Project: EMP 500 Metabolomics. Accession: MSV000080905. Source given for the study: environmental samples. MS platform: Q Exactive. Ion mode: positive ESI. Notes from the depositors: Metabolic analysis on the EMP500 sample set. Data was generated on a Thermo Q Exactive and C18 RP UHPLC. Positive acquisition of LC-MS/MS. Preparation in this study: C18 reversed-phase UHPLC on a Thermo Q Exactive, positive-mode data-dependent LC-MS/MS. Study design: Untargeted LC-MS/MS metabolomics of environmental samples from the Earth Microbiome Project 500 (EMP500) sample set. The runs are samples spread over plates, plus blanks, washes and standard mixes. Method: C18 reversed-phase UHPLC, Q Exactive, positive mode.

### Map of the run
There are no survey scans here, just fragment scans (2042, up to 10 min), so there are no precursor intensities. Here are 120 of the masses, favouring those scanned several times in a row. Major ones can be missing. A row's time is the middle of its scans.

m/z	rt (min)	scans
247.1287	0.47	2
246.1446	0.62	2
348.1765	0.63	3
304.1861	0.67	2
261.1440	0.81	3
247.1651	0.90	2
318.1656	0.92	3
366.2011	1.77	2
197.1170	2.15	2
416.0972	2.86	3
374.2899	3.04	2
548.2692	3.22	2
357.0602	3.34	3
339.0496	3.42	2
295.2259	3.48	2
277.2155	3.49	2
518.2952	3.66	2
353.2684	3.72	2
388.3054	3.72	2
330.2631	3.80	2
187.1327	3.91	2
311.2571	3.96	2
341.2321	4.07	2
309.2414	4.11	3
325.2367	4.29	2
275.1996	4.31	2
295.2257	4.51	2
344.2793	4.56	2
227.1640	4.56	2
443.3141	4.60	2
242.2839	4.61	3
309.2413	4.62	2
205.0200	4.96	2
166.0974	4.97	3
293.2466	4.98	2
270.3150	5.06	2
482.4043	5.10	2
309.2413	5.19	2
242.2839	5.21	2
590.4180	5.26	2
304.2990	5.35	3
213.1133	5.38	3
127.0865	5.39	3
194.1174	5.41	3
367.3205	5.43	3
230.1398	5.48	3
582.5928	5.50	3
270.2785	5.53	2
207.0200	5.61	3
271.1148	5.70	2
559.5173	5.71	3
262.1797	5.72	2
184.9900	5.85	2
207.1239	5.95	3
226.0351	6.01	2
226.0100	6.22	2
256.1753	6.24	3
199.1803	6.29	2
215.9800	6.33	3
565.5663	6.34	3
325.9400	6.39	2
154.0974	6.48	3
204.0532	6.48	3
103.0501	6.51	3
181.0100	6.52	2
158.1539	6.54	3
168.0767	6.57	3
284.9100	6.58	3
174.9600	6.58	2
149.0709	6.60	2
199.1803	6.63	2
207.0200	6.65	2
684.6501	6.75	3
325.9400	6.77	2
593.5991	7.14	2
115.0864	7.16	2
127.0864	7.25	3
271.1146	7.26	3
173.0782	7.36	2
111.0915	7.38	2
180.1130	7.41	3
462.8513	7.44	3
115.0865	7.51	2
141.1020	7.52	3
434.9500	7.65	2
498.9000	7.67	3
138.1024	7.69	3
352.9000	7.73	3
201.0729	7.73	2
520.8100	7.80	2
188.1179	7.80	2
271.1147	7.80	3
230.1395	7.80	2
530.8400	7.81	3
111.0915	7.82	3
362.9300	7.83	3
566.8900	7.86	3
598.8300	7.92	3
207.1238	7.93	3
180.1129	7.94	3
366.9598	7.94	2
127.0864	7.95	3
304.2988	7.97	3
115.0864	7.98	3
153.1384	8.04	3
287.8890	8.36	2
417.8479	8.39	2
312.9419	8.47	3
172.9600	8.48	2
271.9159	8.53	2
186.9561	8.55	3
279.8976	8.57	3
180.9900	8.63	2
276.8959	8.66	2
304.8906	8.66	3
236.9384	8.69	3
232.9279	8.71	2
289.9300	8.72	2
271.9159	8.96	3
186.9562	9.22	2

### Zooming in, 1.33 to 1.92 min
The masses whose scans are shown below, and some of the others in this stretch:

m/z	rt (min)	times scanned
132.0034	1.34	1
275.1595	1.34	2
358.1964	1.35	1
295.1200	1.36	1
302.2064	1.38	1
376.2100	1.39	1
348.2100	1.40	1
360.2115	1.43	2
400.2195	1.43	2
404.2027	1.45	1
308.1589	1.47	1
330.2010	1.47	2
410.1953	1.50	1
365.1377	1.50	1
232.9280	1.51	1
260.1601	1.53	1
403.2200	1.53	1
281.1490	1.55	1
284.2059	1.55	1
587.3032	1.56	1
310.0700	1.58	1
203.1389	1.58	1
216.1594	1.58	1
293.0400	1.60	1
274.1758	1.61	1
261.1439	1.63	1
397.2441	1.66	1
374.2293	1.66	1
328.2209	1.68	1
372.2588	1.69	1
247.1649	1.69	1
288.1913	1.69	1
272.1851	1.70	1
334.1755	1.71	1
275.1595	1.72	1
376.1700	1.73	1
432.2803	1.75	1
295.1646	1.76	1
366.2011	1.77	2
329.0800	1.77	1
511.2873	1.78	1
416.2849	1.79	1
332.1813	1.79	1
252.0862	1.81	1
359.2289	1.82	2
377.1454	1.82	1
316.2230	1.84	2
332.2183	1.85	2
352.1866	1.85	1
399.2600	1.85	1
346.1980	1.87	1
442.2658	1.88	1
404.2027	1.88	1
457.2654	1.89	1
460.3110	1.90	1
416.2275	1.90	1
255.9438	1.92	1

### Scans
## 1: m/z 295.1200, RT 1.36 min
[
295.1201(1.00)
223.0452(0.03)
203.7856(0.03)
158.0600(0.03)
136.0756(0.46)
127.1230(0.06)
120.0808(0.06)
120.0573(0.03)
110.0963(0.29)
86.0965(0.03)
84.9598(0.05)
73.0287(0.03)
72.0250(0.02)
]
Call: Best ion formula, uncertain: C15H20ClN2O2+. Confidence 0.68.
Fragment ions: 73.0287: C3H5O2+; 86.0965: C5H12N+; 110.0963: C7H12N+; 120.0573: C5H11ClN+; 120.0808: C8H10N+; 127.1230: C7H15N2+; 136.0756: C8H10NO+; 158.0600: C10H8NO+; 295.1201: C15H20ClN2O2+ precursor

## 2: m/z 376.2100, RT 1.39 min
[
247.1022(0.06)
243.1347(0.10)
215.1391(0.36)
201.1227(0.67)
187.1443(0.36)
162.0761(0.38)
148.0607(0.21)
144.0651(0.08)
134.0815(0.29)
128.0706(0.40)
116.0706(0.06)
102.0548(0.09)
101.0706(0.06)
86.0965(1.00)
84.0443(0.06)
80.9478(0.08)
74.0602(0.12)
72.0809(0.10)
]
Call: Likely formula C16H29N3O7 ([M+H]+, ion C16H30N3O7+). Confidence 0.98. Class: Polypeptides.
Fragment ions: 72.0809: C4H10N+; 74.0602: C3H8NO+; 84.0443: C4H6NO+; 86.0965: C5H12N+; 101.0706: C4H9N2O+; 102.0548: C4H8NO2+; 116.0706: C5H10NO2+; 128.0706: C6H10NO2+; 134.0815: C5H12NO3+; 144.0651: C6H10NO3+; 148.0607: C5H10NO4+; 162.0761: C6H12NO4+; 187.1443: C9H19N2O2+; 201.1227: C9H17N2O3+; 215.1391: C10H19N2O3+; 243.1347: C11H19N2O4+

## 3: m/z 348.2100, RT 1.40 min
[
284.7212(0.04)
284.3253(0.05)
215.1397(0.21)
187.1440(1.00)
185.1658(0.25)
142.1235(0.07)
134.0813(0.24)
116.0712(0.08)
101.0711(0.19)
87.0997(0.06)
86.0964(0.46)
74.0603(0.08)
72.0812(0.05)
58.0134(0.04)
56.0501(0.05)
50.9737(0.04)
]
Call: Likely formula C15H29N3O6 ([M+H]+, ion C15H30N3O6+). Confidence 0.97.
Fragment ions: 56.0501: C3H6N+; 72.0812: C4H10N+; 74.0603: C3H8NO+; 86.0964: C5H12N+; 101.0711: C4H9N2O+; 116.0712: C5H10NO2+; 134.0813: C5H12NO3+; 142.1235: C8H16NO+; 185.1658: C10H21N2O+; 187.1440: C9H19N2O2+; 215.1397: C10H19N2O3+

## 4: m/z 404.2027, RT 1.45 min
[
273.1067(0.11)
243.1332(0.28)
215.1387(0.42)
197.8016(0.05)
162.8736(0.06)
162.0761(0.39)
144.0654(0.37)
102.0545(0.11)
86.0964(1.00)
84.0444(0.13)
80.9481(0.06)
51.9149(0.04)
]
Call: Likely formula C17H29N3O8 ([M+H]+, ion C17H30N3O8+). Confidence 0.99.
Fragment ions: 84.0444: C4H6NO+; 86.0964: C5H12N+; 102.0545: C4H8NO2+; 144.0654: C6H10NO3+; 162.0761: C6H12NO4+; 215.1387: C10H19N2O3+; 243.1332: C11H19N2O4+; 273.1067: C11H17N2O6+

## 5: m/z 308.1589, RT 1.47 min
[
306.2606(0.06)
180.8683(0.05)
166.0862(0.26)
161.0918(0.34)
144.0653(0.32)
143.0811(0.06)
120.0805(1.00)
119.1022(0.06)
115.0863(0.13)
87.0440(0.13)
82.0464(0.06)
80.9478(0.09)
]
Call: Likely formula C15H21N3O4 ([M+H]+, ion C15H22N3O4+). Confidence 0.95.
Fragment ions: 87.0440: C4H7O2+; 115.0863: C5H11N2O+; 120.0805: C8H10N+; 143.0811: C6H11N2O2+; 144.0653: C6H10NO3+; 161.0918: C6H13N2O3+; 166.0862: C9H12NO2+

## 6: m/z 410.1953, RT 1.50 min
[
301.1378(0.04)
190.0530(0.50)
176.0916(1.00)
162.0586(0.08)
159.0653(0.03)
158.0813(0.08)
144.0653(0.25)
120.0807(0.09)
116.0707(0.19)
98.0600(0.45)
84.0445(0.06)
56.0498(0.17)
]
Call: By mass alone: 144.0653 C6H10NO3+, 120.0807 C8H10N+, 116.0707 C5H10NO2+, 84.0445 C4H6NO+, 56.0498 C3H6N+. Formula: undetermined. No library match.

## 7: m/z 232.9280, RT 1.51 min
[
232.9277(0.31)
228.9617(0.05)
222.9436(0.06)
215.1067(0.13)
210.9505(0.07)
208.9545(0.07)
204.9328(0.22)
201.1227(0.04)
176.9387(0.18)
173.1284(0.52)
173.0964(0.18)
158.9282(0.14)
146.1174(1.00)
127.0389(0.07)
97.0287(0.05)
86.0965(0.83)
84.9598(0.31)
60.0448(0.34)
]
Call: Mass differences fit CO to 204.9328, C2H2O3 to 158.9282. Formula: undetermined. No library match.

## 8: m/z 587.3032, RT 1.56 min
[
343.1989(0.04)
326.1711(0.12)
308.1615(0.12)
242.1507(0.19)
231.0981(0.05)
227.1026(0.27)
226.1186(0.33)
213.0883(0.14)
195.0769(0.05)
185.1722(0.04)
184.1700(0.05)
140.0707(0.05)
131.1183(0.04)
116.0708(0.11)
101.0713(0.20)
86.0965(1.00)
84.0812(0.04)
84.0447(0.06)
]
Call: Best ion formula, uncertain: C25H43N6O10+. Confidence 0.58.
Structure candidates for C25H42N6O10 [M+H]+, most likely first: CC(C)CC(NC(=O)C(CCC(=O)O)NC(=O)C(NC(=O)C(N)CCC(N)=O)C(C)O)C(=O)N1CCCC1C(=O)O: 14%; CC(C)CC(N)C(=O)N1CCCC1C(=O)NC(CCC(N)=O)C(=O)NC(C(=O)NC(CCC(=O)O)C(=O)O)C(C)O: 3%; something else: 83%
Fragment ions: 84.0447: C4H6NO+; 84.0812: C5H10N+; 86.0965: C5H12N+; 101.0713: C4H9N2O+; 116.0708: C5H10NO2+; 140.0707: C7H10NO2+; 184.1700: C11H22NO+; 195.0769: C9H11N2O3+; 226.1186: C10H16N3O3+; 242.1507: C11H20N3O3+; 308.1615: C15H22N3O4+; 326.1711: C15H24N3O5+

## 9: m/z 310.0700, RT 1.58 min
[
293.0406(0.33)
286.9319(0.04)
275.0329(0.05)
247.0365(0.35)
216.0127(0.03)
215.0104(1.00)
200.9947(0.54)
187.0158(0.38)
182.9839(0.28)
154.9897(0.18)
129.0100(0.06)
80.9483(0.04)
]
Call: Formula: undetermined. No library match.

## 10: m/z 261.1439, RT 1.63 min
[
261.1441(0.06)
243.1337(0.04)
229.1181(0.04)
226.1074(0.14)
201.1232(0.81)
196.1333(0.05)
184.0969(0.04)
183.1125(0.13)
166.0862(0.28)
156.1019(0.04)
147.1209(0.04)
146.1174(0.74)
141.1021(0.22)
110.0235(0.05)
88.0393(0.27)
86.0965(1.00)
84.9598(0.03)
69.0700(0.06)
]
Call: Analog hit: aspartylleucine | CC(C)CC(NC(=O)C(N)CC(=O)O)C(=O)O | [M+H]+ | delta +14.0157 | +CH2. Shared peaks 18, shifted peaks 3. Formula C11H20N2O5, [M+H]+. Likely change: one more CH2 (methylated form or homolog). The link is tentative.
Fragment ions: 69.0700: C5H9+; 86.0965: C5H12N+; 88.0393: C3H6NO2+; 110.0235: C5H4NO2+; 141.1021: C7H13N2O+; 146.1174: C7H16NO2+; 156.1019: C8H14NO2+; 166.0862: C9H12NO2+; 183.1125: C9H15N2O2+ loss of C2H6O3; 184.0969: C9H14NO3+ loss of C2H7NO2; 201.1232: C9H17N2O3+ loss of C2H4O2; 226.1074: C11H16NO4+ loss of H2O + NH3; 229.1181: C10H17N2O4+ loss of CH4O; 243.1337: C11H19N2O4+ loss of H2O; 261.1441: C11H21N2O5+ precursor

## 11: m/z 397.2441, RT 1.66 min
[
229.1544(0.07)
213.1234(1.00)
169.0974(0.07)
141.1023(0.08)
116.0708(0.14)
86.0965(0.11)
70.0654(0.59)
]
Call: Likely formula C19H32N4O5 ([M+H]+, ion C19H33N4O5+). Confidence 0.97. Class: Polypeptides.
Fragment ions: 70.0654: C4H8N+; 86.0965: C5H12N+; 116.0708: C5H10NO2+; 141.1023: C7H13N2O+; 169.0974: C8H13N2O2+; 213.1234: C10H17N2O3+; 229.1544: C11H21N2O3+

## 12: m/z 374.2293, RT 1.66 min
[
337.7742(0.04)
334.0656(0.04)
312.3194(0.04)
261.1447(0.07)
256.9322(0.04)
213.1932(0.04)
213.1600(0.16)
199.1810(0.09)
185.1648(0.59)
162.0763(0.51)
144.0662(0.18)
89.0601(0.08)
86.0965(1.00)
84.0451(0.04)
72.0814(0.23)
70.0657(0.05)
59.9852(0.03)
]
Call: Likely formula C17H31N3O6 ([M+H]+, ion C17H32N3O6+). Confidence 0.97.
Fragment ions: 70.0657: C4H8N+; 72.0814: C4H10N+; 86.0965: C5H12N+; 89.0601: C4H9O2+; 144.0662: C6H10NO3+; 162.0763: C6H12NO4+; 185.1648: C10H21N2O+; 199.1810: C11H23N2O+; 213.1600: C11H21N2O2+; 261.1447: C11H21N2O5+

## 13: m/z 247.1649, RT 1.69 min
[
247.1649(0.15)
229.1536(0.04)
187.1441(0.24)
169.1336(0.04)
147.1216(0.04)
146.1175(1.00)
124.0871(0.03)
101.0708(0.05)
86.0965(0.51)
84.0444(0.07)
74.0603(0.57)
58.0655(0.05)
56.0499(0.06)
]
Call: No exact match. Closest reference: Thr-Ile, CCC(C)C(NC(=O)C(N)C(C)O)C(=O)O ([M+H]+ 233.1496), shifted by +14.0157 (+CH2). (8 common, 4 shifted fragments) That gives C11H22N2O4 ([M+H]+). Probably one more CH2 (methylated form or homolog); the site is not known. Treat the relationship as a lead only.
Fragment ions: 56.0499: C3H6N+; 58.0655: C3H8N+; 74.0603: C3H8NO+; 84.0444: C4H6NO+; 86.0965: C5H12N+; 101.0708: C4H9N2O+; 146.1175: C7H16NO2+; 169.1336: C9H17N2O+ loss of C2H6O3; 187.1441: C9H19N2O2+ loss of C2H4O2; 229.1536: C11H21N2O3+ loss of H2O; 247.1649: C11H23N2O4+ precursor

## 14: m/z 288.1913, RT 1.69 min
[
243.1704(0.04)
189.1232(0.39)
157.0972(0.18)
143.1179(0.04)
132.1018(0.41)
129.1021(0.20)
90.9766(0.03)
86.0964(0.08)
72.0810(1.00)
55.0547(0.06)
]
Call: Likely formula C13H25N3O4 ([M+H]+, ion C13H26N3O4+). Confidence 0.99.
Structure candidates for C13H25N3O4 [M+H]+, most likely first: Val-Gly-Ile, CCC(C)C(NC(=O)CNC(=O)C(N)C(C)C)C(=O)O: 36%; Val-Gly-Leu, CC(C)CC(NC(=O)CNC(=O)C(N)C(C)C)C(=O)O: 9%; something else: 55%
Fragment ions: 55.0547: C4H7+; 72.0810: C4H10N+; 86.0964: C5H12N+; 129.1021: C6H13N2O+; 132.1018: C6H14NO2+; 143.1179: C7H15N2O+; 157.0972: C7H13N2O2+; 189.1232: C8H17N2O3+ loss of C5H9NO

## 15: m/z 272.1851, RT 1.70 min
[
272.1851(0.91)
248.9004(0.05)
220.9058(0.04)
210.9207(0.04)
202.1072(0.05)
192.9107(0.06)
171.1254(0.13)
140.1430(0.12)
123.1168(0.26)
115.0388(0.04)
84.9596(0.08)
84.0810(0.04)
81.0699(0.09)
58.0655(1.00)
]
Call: Likely formula C14H25NO4 ([M+H]+, ion C14H26NO4+). Confidence 0.94. Class: Fatty Acyls.
Structure candidates for C14H25NO4 [M+H]+, most likely first: COC(=O)CCC(=O)OC1CC(C)(C)NC(C)(C)C1: 25%; CC1(C)CC(OC(=O)CCCC(=O)O)CC(C)(C)N1: 23%; CC(CC(=O)OC1CC(C)(C)NC(C)(C)C1)C(=O)O: 4%; something else: 48%
Fragment ions: 58.0655: C3H8N+; 81.0699: C6H9+; 84.0810: C5H10N+; 115.0388: C5H7O3+; 123.1168: C9H15+; 140.1430: C9H18N+; 202.1072: C9H16NO4+ loss of C5H10; 272.1851: C14H26NO4+ precursor

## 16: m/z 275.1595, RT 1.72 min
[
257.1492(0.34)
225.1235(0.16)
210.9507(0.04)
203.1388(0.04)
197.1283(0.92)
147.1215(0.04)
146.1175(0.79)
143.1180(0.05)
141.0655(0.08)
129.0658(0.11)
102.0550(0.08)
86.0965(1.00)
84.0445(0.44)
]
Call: Likely formula C12H22N2O5 ([M+H]+, ion C12H23N2O5+). Confidence 0.98. Class: Carboxylic acids and derivatives.
Structure candidates for C12H22N2O5 [M+H]+, most likely first: COC(=O)C(CC(C)C)NC(=O)C(N)CCC(=O)O (in silico): 18%; something else: 82%
Fragment ions: 84.0445: C4H6NO+; 86.0965: C5H12N+; 102.0550: C4H8NO2+; 129.0658: C5H9N2O2+; 141.0655: C6H9N2O2+; 143.1180: C7H15N2O+; 146.1175: C7H16NO2+; 197.1283: C10H17N2O2+ loss of C2H6O3; 225.1235: C11H17N2O3+; 257.1492: C12H21N2O4+ loss of H2O

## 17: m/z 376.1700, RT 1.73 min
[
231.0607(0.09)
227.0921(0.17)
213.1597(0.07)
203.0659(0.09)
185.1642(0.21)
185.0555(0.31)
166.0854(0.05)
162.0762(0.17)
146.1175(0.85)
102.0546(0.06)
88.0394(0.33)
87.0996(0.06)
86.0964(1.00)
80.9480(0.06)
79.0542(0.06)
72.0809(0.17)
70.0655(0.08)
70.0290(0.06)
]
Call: By mass alone: 102.0546 C4H8NO2+, 88.0394 C3H6NO2+, 86.0964 C5H12N+, 79.0542 C6H7+, 72.0809 C4H10N+, 70.0655 C4H8N+, 70.0290 C3H4NO+. Possible markers: 86.0964 (leucine or isoleucine immonium). Formula candidates: C15H26N3O8+, score 0.12. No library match.

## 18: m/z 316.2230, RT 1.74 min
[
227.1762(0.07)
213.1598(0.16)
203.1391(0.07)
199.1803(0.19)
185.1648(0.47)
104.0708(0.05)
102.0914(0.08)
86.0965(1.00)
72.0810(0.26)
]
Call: Likely formula C15H29N3O4 ([M+H]+, ion C15H30N3O4+). Confidence 0.97.
Fragment ions: 72.0810: C4H10N+; 86.0965: C5H12N+; 102.0914: C5H12NO+; 104.0708: C4H10NO2+; 185.1648: C10H21N2O+; 199.1803: C11H23N2O+; 203.1391: C9H19N2O3+; 213.1598: C11H21N2O2+; 227.1762: C12H23N2O2+ loss of C3H7NO2

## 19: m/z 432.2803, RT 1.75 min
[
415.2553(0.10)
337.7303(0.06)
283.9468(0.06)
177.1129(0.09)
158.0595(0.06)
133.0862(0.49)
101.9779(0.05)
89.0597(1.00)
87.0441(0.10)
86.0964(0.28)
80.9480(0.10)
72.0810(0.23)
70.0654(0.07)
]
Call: Composition C18H42NO10+; not identified further. Confidence 1.00. Class: Organooxygen compounds.
Fragment ions: 87.0441: C4H7O2+; 89.0597: C4H9O2+; 133.0862: C6H13O3+; 158.0595: C10H8NO+; 177.1129: C8H17O4+; 415.2553: C18H39O10+ loss of NH3

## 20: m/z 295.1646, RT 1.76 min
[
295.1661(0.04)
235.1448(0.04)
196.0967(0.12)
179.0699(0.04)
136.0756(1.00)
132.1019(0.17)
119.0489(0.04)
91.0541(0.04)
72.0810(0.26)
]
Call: Likely formula C15H22N2O4 ([M+H]+, ion C15H23N2O4+). Confidence 0.98. Class: Carboxylic acids and derivatives.
Fragment ions: 72.0810: C4H10N+; 119.0489: C8H7O+; 132.1019: C6H14NO2+; 136.0756: C8H10NO+; 179.0699: C10H11O3+; 196.0967: C10H14NO3+ loss of C5H9NO; 235.1448: C13H19N2O2+ loss of C2H4O2; 295.1661: C15H23N2O4+ precursor

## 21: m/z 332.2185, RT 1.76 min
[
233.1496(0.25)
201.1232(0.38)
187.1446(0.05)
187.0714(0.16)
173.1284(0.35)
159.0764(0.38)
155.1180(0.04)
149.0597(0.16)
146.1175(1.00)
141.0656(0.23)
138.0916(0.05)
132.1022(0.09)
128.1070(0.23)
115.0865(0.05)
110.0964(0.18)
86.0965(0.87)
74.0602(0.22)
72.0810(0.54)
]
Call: Likely formula C15H29N3O5 ([M+H]+, ion C15H30N3O5+). Confidence 0.97.
Fragment ions: 72.0810: C4H10N+; 74.0602: C3H8NO+; 86.0965: C5H12N+; 110.0964: C7H12N+; 115.0865: C5H11N2O+; 128.1070: C7H14NO+; 132.1022: C6H14NO2+; 138.0916: C8H12NO+; 141.0656: C6H9N2O2+; 146.1175: C7H16NO2+; 149.0597: C9H9O2+; 155.1180: C8H15N2O+; 159.0764: C6H11N2O3+; 173.1284: C8H17N2O2+; 187.0714: C7H11N2O4+; 187.1446: C9H19N2O2+; 201.1232: C9H17N2O3+; 233.1496: C10H21N2O4+ loss of C5H9NO

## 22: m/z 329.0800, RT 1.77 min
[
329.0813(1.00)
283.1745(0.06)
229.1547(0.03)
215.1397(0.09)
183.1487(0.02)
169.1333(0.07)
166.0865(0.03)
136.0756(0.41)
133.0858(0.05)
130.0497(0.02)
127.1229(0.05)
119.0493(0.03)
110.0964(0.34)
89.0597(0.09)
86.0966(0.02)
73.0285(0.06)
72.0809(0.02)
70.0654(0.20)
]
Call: By mass alone: 127.1229 C7H15N2+, 110.0964 C7H12N+, 89.0597 C4H9O2+, 73.0285 C3H5O2+, 70.0654 C4H8N+. Possible markers: 89.0597 (polyethylene glycol unit), 70.0654 (proline immonium). Formula candidates: C13H17N2O6S+, score 0.28. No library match.

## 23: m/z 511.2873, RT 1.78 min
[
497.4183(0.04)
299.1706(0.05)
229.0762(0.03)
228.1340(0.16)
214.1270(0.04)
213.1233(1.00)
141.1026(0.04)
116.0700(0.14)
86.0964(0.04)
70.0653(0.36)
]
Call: Likely formula C23H38N6O7 ([M+H]+, ion C23H39N6O7+). Confidence 0.99. Class: Polypeptides.
Fragment ions: 70.0653: C4H8N+; 116.0700: C5H10NO2+; 213.1233: C10H17N2O3+; 228.1340: C10H18N3O3+; 299.1706: C13H23N4O4+

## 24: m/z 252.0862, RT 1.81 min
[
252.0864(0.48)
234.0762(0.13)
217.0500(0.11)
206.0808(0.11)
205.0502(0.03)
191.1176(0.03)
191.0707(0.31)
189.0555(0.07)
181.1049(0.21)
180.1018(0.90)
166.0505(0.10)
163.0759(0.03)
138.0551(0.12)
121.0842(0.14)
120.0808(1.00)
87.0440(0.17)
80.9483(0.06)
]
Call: Likely formula C12H13NO5 ([M+H]+, ion C12H14NO5+). Confidence 0.96. Class: Carboxylic acids and derivatives.
Structure candidates for C12H13NO5 [M+H]+, most likely first: n-carboxyacetyl-d-phenylalanine, O=C(O)CC(=O)NC(Cc1ccccc1)C(=O)O: 21%; something else: 79%
Fragment ions: 87.0440: C4H7O2+; 120.0808: C8H10N+; 138.0551: C7H8NO2+; 166.0505: C8H8NO3+ loss of C4H6O2; 180.1018: C10H14NO2+ loss of C2O3; 189.0555: C11H9O3+ loss of CH5NO2; 191.0707: C11H11O3+ loss of CH3NO2; 206.0808: C11H12NO3+ loss of CH2O2; 217.0500: C12H9O4+ loss of H2O + NH3; 234.0762: C12H12NO4+ loss of H2O; 252.0864: C12H14NO5+ precursor

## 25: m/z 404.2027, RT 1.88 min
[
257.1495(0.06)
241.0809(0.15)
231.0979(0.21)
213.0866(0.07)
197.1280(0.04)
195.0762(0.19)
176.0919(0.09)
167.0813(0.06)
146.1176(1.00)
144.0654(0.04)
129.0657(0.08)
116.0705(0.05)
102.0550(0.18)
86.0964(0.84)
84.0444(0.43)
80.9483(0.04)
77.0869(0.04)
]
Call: Likely formula C17H29N3O8 ([M+H]+, ion C17H30N3O8+). Confidence 0.99. Class: Polypeptides.
Structure candidates for C17H29N3O8 [M+H]+, most likely first: COC(=O)C(CC(C)C)NC(=O)C(CCC(=O)O)NC(=O)C(N)CCC(=O)O (in silico): 16%; CCC(C)C(NC(=O)C(CCC(=O)O)NC(=O)C(N)CCC(=O)O)C(=O)OC (in silico): 4%; something else: 80%
Fragment ions: 84.0444: C4H6NO+; 86.0964: C5H12N+; 102.0550: C4H8NO2+; 116.0705: C5H10NO2+; 129.0657: C5H9N2O2+; 146.1176: C7H16NO2+; 167.0813: C8H11N2O2+; 176.0919: C7H14NO4+; 195.0762: C9H11N2O3+; 213.0866: C9H13N2O4+; 231.0979: C9H15N2O5+; 241.0809: C10H13N2O5+; 257.1495: C12H21N2O4+

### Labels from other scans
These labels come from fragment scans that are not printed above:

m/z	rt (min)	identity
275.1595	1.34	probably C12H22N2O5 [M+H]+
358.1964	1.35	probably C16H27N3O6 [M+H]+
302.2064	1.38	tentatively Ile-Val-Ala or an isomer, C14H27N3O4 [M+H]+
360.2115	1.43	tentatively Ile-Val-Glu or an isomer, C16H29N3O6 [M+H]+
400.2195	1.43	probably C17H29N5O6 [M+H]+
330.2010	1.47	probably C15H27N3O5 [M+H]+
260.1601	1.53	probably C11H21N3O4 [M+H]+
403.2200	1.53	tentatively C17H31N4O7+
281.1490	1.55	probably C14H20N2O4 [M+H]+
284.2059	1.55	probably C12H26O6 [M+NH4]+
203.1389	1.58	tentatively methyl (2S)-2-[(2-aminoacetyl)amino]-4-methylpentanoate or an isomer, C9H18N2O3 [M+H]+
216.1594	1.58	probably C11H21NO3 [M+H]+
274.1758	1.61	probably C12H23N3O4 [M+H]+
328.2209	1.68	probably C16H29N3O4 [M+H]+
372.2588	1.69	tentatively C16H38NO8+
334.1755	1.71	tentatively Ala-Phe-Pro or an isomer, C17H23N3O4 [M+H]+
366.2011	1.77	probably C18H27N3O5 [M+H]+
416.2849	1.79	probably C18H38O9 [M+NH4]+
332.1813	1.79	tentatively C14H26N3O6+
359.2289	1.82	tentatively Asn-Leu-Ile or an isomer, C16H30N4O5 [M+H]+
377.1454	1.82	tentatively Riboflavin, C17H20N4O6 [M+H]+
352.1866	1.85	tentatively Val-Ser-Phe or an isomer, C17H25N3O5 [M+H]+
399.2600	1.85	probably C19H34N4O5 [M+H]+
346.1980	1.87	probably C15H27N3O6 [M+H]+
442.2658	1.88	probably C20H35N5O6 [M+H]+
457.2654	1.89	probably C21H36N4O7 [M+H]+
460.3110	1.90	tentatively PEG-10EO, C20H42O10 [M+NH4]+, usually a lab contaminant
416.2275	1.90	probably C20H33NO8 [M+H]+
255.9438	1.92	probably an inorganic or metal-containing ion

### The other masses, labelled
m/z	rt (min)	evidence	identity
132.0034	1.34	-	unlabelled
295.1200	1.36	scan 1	tentatively C15H20ClN2O2+
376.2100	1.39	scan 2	probably C16H29N3O7 [M+H]+
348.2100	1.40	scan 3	probably C15H29N3O6 [M+H]+
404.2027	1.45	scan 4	probably C17H29N3O8 [M+H]+
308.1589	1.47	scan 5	probably C15H21N3O4 [M+H]+
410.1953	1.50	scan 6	unlabelled
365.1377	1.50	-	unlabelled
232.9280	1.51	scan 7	unlabelled
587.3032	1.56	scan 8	tentatively C25H43N6O10+
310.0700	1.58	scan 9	unlabelled
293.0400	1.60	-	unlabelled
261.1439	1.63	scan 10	probably C11H20N2O5 [M+H]+
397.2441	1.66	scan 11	probably C19H32N4O5 [M+H]+
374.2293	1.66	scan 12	probably C17H31N3O6 [M+H]+
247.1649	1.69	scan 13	probably C11H22N2O4 [M+H]+
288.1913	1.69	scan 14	probably C13H25N3O4 [M+H]+
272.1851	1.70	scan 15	probably C14H25NO4 [M+H]+
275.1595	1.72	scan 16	probably C12H22N2O5 [M+H]+
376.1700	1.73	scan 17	unlabelled
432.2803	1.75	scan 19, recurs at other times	C18H42NO10+ (perhaps background, or a peak's tail)
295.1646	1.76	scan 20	probably C15H22N2O4 [M+H]+
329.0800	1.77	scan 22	unlabelled
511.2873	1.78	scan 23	probably C23H38N6O7 [M+H]+
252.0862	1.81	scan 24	probably C12H13NO5 [M+H]+
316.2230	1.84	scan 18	probably C15H29N3O4 [M+H]+
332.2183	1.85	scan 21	probably C15H29N3O5 [M+H]+
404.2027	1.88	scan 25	probably C17H29N3O8 [M+H]+